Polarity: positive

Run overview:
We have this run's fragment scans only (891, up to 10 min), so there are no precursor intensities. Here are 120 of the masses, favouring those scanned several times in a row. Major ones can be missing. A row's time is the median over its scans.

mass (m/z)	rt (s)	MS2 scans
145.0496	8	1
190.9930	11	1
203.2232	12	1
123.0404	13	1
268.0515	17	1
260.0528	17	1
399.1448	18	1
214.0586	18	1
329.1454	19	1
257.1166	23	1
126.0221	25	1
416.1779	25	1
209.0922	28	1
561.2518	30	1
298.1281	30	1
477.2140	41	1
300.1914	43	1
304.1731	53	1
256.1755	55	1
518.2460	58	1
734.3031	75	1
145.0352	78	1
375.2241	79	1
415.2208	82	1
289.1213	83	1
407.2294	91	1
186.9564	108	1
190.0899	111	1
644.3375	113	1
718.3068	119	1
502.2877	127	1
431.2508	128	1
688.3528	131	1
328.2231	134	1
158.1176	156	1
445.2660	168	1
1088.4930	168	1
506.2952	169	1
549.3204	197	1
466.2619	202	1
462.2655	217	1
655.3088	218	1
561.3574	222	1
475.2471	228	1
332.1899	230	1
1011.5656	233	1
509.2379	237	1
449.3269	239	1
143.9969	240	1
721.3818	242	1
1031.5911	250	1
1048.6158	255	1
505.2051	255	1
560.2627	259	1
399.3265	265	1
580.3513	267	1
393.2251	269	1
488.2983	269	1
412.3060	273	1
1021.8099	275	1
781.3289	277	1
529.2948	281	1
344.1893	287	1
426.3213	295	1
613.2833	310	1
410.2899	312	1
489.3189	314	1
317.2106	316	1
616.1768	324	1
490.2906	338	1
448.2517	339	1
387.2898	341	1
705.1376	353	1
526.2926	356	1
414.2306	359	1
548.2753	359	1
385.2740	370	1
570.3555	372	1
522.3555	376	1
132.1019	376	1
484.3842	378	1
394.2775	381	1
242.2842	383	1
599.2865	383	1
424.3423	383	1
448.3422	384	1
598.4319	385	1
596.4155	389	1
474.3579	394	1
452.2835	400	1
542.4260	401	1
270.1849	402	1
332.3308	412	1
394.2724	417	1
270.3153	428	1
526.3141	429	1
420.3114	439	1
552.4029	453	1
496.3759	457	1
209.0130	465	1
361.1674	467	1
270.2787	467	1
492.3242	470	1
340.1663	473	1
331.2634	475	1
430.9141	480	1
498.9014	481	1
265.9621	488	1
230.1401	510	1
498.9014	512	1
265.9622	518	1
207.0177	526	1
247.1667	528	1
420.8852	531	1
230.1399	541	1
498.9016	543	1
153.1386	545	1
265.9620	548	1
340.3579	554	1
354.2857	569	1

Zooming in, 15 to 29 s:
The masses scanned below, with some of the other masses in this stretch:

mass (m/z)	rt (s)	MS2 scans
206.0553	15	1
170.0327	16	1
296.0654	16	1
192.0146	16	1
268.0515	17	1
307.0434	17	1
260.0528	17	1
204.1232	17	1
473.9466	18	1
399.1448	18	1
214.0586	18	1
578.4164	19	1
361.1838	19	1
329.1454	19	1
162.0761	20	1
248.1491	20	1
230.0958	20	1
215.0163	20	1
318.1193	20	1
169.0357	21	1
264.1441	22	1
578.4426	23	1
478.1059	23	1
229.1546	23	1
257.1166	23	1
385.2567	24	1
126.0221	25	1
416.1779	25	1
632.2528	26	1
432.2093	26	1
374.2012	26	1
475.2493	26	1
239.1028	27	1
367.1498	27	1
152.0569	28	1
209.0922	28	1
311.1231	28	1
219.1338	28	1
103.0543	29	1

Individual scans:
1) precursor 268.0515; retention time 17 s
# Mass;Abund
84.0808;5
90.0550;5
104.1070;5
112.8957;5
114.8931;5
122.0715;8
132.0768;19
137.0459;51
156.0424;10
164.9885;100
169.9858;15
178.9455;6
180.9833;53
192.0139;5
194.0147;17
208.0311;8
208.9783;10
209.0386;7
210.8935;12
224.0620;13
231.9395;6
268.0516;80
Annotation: [M+K]+ of C9H15N3O2S, probably Ergothioneine, C[N+](C)(C)C(Cc1cnc([S-])[nH]1)C(=O)O. Class: Carboxylic acids and derivatives. This ion alone may not settle the call.
Annotated peaks: 84.0808: C5H10N+ (C4H5KN2O2S lost); 90.0550: C3H8NO2+ (C6H7KN2S lost); 104.1070: C5H14NO+ choline; 122.0715: C6H8N3+ (C3H7KO2S lost); 132.0768: C4H10N3O2+ (C5H5KS lost); 156.0424: C5H11KNO2+ (C4H4N2S lost); 164.9885: C5H6KN2S+ (C4H9NO2 lost); 180.9833: C5H6KN2OS+ (C4H9NO lost); 194.0147: C6H9KN3S+ (C3H6O2 lost); 208.0311: C7H11KN3S+ (C2H4O2 lost); 208.9783: C6H6KN2O2S+ (C3H9N lost); 224.0620: C8H15KN3S+ (CO2 lost); 268.0516: precursor

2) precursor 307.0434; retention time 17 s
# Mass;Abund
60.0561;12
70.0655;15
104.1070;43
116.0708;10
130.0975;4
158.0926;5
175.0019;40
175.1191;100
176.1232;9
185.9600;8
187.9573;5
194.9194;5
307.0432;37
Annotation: Losses from the precursor: C5H8O4 to 175.0019. Fragments with one fitting formula: 158.0926 C6H12N3O2+, 116.0708 C5H10NO2+, 104.1070 C5H14NO+, 70.0655 C4H8N+. Possible markers: 104.1070 (choline). Formula: undetermined. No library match.

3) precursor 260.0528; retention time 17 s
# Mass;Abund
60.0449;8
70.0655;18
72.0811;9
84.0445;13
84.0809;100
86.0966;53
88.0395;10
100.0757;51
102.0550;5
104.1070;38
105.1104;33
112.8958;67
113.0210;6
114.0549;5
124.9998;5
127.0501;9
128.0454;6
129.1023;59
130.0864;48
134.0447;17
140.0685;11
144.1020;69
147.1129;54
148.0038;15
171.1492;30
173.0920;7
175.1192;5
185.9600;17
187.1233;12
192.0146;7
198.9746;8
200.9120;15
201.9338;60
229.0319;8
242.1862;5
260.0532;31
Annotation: Tentative composition C6H15NO8P+. This spectrum alone may not be enough to confirm it. Some main peaks are unassigned, so the spectrum may be mixed.

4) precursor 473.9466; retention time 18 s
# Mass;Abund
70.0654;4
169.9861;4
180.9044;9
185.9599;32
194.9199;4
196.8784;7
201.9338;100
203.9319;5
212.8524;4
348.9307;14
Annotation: Reads as inorganic or metal-containing ion.

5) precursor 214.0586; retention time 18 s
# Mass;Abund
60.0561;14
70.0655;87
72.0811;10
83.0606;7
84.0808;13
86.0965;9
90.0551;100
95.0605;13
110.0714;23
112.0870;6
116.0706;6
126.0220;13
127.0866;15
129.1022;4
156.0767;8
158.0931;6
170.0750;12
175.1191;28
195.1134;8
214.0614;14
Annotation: Tentative composition C6H13KN3O3+. This scan alone may not settle the call.
Structure candidates for C6H13N3O3 [M+K]+, most likely first: Citrulline, NC(=O)NCCCC(N)C(=O)O, p=0.18; none of these, p=0.82
Annotated peaks: 70.0655: C4H8N+ (C2H5KN2O3 lost); 72.0811: C4H10N+ (C2H3KN2O3 lost); 83.0606: C4H7N2+ (C2H6KNO3 lost); 84.0808: C5H10N+ (CH3KN2O3 lost); 86.0965: C5H12N+ (CHKN2O3 lost); 90.0551: C3H8NO2+ (C3H5KN2O lost); 95.0605: C5H7N2+; 110.0714: C5H8N3+; 112.0870: C5H10N3+ (CH3KO3 lost); 116.0706: C5H10NO2+ (CH3KN2O lost); 127.0866: C6H11N2O+ (H2KNO2 lost); 129.1022: C6H13N2O+ (KNO2 lost); 156.0767: C6H10N3O2+; 158.0931: C6H12N3O2+ (HKO lost); 214.0614: precursor

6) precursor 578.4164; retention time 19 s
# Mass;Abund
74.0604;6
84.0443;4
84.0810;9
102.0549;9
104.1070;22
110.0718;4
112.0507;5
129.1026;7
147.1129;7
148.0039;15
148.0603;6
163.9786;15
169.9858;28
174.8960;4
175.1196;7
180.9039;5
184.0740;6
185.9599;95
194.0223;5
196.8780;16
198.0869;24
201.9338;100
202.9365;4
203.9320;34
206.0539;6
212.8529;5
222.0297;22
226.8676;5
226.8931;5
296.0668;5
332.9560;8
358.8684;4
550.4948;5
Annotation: Fragments with one fitting formula: 147.1129 C6H15N2O2+, 129.1026 C6H13N2O+, 112.0507 C4H6N3O+, 104.1070 C5H14NO+, 102.0549 C4H8NO2+, 84.0810 C5H10N+, 74.0604 C3H8NO+. Possible markers: 104.1070 (choline). Formula: undetermined. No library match.

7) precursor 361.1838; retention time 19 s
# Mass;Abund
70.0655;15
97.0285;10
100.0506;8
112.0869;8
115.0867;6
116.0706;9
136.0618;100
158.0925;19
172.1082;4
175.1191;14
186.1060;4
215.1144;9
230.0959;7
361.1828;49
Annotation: Tentative composition C13H25N6O6+.
Annotated peaks: 70.0655: C4H8N+; 97.0285: C5H5O2+; 100.0506: C3H6N3O+; 112.0869: C5H10N3+; 115.0867: C5H11N2O+; 116.0706: C5H10NO2+; 136.0618: C5H6N5+; 158.0925: C6H12N3O2+; 172.1082: C7H14N3O2+ (C6H11N3O4 lost); 175.1191: C6H15N4O2+ (C7H10N2O4 lost); 215.1144: C8H15N4O3+ (C5H10N2O3 lost); 361.1828: precursor

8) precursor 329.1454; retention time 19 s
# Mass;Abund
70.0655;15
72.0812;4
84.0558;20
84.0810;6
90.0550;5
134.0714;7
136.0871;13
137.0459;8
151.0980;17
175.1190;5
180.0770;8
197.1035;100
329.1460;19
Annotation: C13H21N4O6+ fits the precursor's mass; [M+H]+ of C13H20N4O6. Structure not assigned.
Annotated peaks: 70.0655: C4H8N+; 72.0812: C4H10N+; 84.0558: C3H6N3+; 84.0810: C5H10N+; 90.0550: C3H8NO2+; 134.0714: C7H8N3+ (C6H13NO6 lost); 136.0871: C7H10N3+ (C6H11NO6 lost); 137.0459: C5H5N4O+ (C8H16O5 lost); 151.0980: C7H11N4+ (C6H10O6 lost); 175.1190: C6H15N4O2+ (C7H6O4 lost); 180.0770: C8H10N3O2+ (C5H11NO4 lost); 197.1035: C8H13N4O2+ (C5H8O4 lost); 329.1460: precursor

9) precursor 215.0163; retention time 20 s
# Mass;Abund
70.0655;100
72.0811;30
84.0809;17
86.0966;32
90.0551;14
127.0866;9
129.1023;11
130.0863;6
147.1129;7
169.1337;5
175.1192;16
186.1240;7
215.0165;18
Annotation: Formula: undetermined. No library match.

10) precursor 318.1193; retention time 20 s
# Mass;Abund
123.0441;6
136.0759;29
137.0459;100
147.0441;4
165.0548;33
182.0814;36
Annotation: Candidate ion formulas, none certain: C14H16N5O4+ 0.51; C14H24NO3S2+ 0.39. If right, neutral C14H15N5O4, [M+H]+. If C14H16N5O4+: assigned ions: 182.0814 C9H12NO3+, 165.0548 C9H9O3+, 147.0441 C9H7O2+, 137.0459 C5H5N4O+, 136.0759 C8H10NO+, 123.0441 C7H7O2+. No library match.

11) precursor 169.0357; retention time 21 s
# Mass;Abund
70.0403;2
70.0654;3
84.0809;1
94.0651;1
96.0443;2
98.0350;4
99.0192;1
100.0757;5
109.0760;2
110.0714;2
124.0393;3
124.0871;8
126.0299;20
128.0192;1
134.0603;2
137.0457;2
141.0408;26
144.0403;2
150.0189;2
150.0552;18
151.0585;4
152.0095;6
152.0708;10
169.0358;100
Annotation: Tentatively Uric acid, O=c1[nH]c(=O)c2[nH]c(O)nc2[nH]1 (C5H4N4O3, [M+H]+). Class: Imidazopyrimidines.
Structure candidates for C5H4N4O3 [M+H]+, most likely first: Uric acid, O=c1[nH]c(=O)c2[nH]c(O)nc2[nH]1, p=0.60; 2,4-dihydro-1H-pyrazolo[4,3-d]pyrimidine-3,5,7-trione, O=c1[nH]c(=O)c2[nH][nH]c(=O)c2[nH]1, p=0.12; 3-hydroxy-7,9-dihydropurine-2,8-dione, O=c1[nH]c2cnc(=O)n(O)c2[nH]1, p=0.04; (2,4,6-trioxo-1,3-diazinan-5-yl)cyanamide, N#CNC1C(=O)NC(=O)NC1=O, p=0.03; none of these, p=0.21
Annotated peaks: 98.0350: C3H4N3O+ (C2HNO2 lost); 99.0192: C3H3N2O2+ (C2H2N2O lost); 126.0299: C4H4N3O2+ (HNCO lost); 141.0408: C4H5N4O2+ (CO lost); 169.0358: precursor

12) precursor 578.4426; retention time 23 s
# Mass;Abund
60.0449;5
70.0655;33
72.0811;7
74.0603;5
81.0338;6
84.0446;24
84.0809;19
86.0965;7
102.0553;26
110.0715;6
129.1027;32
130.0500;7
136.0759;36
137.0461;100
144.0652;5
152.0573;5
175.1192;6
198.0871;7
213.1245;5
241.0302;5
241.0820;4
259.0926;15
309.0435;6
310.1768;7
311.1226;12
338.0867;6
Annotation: Fragments with one fitting formula: 137.0461 C5H5N4O+, 136.0759 C8H10NO+, 130.0500 C5H8NO3+, 129.1027 C6H13N2O+, 110.0715 C5H8N3+, 102.0553 C4H8NO2+, 86.0965 C5H12N+, 84.0809 C5H10N+, 84.0446 C4H6NO+, 81.0338 C5H5O+, 74.0603 C3H8NO+, 72.0811 C4H10N+, 70.0655 C4H8N+. Possible markers: 136.0759 (tyrosine immonium), 84.0809 (lysine or pipecolate immonium), 84.0446 (glutamate or glutamine fragment). Formula: undetermined. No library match.

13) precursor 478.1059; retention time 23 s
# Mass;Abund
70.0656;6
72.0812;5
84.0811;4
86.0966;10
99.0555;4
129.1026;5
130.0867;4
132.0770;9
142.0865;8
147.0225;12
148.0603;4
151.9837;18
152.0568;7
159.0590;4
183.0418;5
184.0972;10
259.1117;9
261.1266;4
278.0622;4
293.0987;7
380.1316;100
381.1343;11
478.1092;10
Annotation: Fragments with one fitting formula: 142.0865 C7H12NO2+, 129.1026 C6H13N2O+, 86.0966 C5H12N+, 72.0812 C4H10N+, 70.0656 C4H8N+. Formula: undetermined. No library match.

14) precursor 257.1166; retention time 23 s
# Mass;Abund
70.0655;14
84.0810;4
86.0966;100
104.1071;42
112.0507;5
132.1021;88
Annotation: Fragments with one fitting formula: 132.1021 C6H14NO2+, 104.1071 C5H14NO+, 86.0966 C5H12N+, 70.0655 C4H8N+. Possible markers: 104.1071 (choline). Candidate ion formulas, none certain: C10H18N4O2P+ 0.13; C8H21N2O5S+ 0.12. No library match.

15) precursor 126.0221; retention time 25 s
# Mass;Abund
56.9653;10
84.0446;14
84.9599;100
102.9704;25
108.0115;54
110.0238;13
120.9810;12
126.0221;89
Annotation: [M+H]+ of C2H7NO3S: Taurine, NCCS(=O)(=O)O. Some main peaks are unassigned, so the spectrum may be mixed.

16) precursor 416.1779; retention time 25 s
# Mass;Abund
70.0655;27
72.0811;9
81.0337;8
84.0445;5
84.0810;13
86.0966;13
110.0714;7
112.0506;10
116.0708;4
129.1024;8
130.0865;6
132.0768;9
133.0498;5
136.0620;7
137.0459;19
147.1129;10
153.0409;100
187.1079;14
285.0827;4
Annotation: Fragments with one fitting formula: 147.1129 C6H15N2O2+, 137.0459 C5H5N4O+, 136.0620 C5H6N5+, 133.0498 C5H9O4+, 130.0865 C6H12NO2+, 129.1024 C6H13N2O+, 112.0506 C4H6N3O+, 110.0714 C5H8N3+, 86.0966 C5H12N+, 84.0810 C5H10N+, 84.0445 C4H6NO+, 81.0337 C5H5O+, 72.0811 C4H10N+, 70.0655 C4H8N+. Possible markers: 70.0655 (proline immonium). Candidate ion formulas, none certain: C16H26N5O8+ 0.38. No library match.

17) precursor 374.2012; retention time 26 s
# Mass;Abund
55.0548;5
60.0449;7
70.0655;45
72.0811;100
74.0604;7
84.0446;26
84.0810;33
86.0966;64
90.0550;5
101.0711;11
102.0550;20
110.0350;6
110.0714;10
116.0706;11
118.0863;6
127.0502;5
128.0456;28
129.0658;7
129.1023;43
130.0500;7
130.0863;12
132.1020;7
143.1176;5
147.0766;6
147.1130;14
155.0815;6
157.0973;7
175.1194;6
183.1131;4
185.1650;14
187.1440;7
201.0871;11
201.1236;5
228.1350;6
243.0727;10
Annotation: Fragments with one fitting formula: 157.0973 C7H13N2O2+, 155.0815 C7H11N2O2+, 147.1130 C6H15N2O2+, 147.0766 C5H11N2O3+, 132.1020 C6H14NO2+, 130.0863 C6H12NO2+, 130.0500 C5H8NO3+, 129.1023 C6H13N2O+, 129.0658 C5H9N2O2+, 118.0863 C5H12NO2+, 116.0706 C5H10NO2+, 110.0714 C5H8N3+, 110.0350 C4H4N3O+, 102.0550 C4H8NO2+, 101.0711 C4H9N2O+, 86.0966 C5H12N+, 84.0810 C5H10N+, 84.0446 C4H6NO+, 74.0604 C3H8NO+, 72.0811 C4H10N+, 70.0655 C4H8N+, 60.0449 C2H6NO+. Possible markers: 86.0966 (leucine or isoleucine immonium), 84.0810 (lysine or pipecolate immonium), 84.0446 (glutamate or glutamine fragment). Formula: undetermined. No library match.

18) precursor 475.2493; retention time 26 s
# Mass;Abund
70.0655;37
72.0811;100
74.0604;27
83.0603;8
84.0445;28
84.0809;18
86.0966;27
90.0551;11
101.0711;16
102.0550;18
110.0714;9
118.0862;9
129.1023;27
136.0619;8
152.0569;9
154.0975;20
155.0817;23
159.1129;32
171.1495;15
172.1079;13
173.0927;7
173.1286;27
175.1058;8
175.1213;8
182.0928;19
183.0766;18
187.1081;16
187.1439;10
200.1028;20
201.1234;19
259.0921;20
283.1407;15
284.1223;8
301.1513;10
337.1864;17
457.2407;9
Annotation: Tentative composition C19H35N6O8+. This scan alone may not settle the call.
Structure candidates for C19H34N6O8 [M+H]+, most likely first: CC(NC(=O)C(N)CCC(N)=O)C(=O)NC(C(=O)NC(C(=O)NCC(=O)O)C(C)C)C(C)O, p=0.30; none of these, p=0.70
Annotated peaks: 70.0655: C4H8N+; 72.0811: C4H10N+; 74.0604: C3H8NO+; 83.0603: C4H7N2+; 84.0445: C4H6NO+; 84.0809: C5H10N+; 86.0966: C5H12N+; 90.0551: C3H8NO2+; 101.0711: C4H9N2O+; 102.0550: C4H8NO2+; 110.0714: C5H8N3+; 118.0862: C5H12NO2+; 129.1023: C6H13N2O+; 136.0619: C5H6N5+; 152.0569: C5H6N5O+; 154.0975: C7H12N3O+; 155.0817: C7H11N2O2+; 159.1129: C7H15N2O2+; 171.1495: C9H19N2O+; 172.1079: C7H14N3O2+; 173.0927: C7H13N2O3+; 173.1286: C8H17N2O2+; 182.0928: C8H12N3O2+; 183.0766: C8H11N2O3+; 187.1081: C8H15N2O3+; 187.1439: C9H19N2O2+; 200.1028: C8H14N3O3+; 201.1234: C9H17N2O3+; 259.0921: C10H15N2O6+; 283.1407: C12H19N4O4+ (C7H16N2O4 lost); 301.1513: C12H21N4O5+ (C7H14N2O3 lost); 457.2407: C19H33N6O7+ (H2O lost)

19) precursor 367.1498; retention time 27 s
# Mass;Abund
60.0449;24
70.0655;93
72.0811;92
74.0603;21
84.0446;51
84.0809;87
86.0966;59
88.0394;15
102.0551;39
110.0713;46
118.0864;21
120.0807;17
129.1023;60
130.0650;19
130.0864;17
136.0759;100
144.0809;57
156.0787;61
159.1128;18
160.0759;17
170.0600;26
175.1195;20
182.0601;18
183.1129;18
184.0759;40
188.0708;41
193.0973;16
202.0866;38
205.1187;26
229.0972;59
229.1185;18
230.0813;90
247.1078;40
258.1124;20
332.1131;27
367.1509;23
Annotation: Losses from the precursor: H2O + NH3 to 332.1131. Candidate ion formulas, none certain: C17H23N2O7+ 0.87. If C17H23N2O7+: peaks explained: 332.1131 C17H18NO6+, 258.1124 C15H16NO3+, 247.1078 C13H15N2O3+, 230.0813 C13H12NO3+, 229.1185 C10H17N2O4+, 229.0972 C13H13N2O2+, 205.1187 C8H17N2O4+, 202.0866 C12H12NO2+, 193.0973 C10H13N2O2+, 188.0708 C11H10NO2+, 184.0759 C12H10NO+, 183.1129 C9H15N2O2+, 182.0601 C12H8NO+, 170.0600 C11H8NO+, 160.0759 C10H10NO+, 159.1128 C7H15N2O2+, 144.0809 C10H10N+, 136.0759 C8H10NO+, 130.0864 C6H12NO2+, 130.0650 C9H8N+, 129.1023 C6H13N2O+, 120.0807 C8H10N+, 118.0864 C5H12NO2+, 102.0551 C4H8NO2+, 88.0394 C3H6NO2+, 86.0966 C5H12N+, 84.0809 C5H10N+, 84.0446 C4H6NO+, 74.0603 C3H8NO+, 72.0811 C4H10N+, 70.0655 C4H8N+, 60.0449 C2H6NO+. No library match.

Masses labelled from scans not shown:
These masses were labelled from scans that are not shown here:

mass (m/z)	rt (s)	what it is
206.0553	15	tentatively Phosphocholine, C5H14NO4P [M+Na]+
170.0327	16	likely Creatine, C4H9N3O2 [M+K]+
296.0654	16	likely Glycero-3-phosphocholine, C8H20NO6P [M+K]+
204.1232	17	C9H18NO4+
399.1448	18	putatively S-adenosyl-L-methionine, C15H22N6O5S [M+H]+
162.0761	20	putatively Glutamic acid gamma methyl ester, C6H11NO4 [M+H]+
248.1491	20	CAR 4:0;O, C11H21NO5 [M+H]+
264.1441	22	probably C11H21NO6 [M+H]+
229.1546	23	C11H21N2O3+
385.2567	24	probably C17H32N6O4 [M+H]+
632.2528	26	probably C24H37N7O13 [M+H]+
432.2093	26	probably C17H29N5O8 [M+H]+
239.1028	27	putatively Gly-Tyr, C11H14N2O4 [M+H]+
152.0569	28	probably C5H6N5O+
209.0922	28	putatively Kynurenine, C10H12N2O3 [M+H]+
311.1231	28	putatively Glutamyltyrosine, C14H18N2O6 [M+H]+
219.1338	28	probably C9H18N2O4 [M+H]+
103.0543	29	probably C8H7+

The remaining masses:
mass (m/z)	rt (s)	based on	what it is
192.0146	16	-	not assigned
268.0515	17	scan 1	likely Ergothioneine, C9H15N3O2S [M+K]+
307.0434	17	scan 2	not assigned
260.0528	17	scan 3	tentatively C6H15NO8P+ (the spectrum may be mixed)
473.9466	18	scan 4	probably an inorganic or metal-containing ion
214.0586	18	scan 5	tentatively C6H13KN3O3+
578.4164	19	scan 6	not assigned
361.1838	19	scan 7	tentatively C13H25N6O6+
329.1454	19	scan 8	probably C13H20N4O6 [M+H]+
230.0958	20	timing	probably [M+H]+ of the molecule that gives 268.0515 (likely Ergothioneine)
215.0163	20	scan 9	not assigned
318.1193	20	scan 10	not assigned
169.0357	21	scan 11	tentatively Uric acid, C5H4N4O3 [M+H]+
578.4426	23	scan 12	not assigned
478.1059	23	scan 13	not assigned
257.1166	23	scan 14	not assigned
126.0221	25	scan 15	likely Taurine, C2H7NO3S [M+H]+ (the spectrum may be mixed)
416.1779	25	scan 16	not assigned
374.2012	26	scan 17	not assigned
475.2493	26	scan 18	tentatively C19H35N6O8+
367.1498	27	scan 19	not assigned

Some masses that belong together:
- At 17 s, 2 masses probably come from one molecule, likely Ergothioneine (C9H15N3O2S): 268.0515 [M+K]+ and 230.0958 [M+H]+.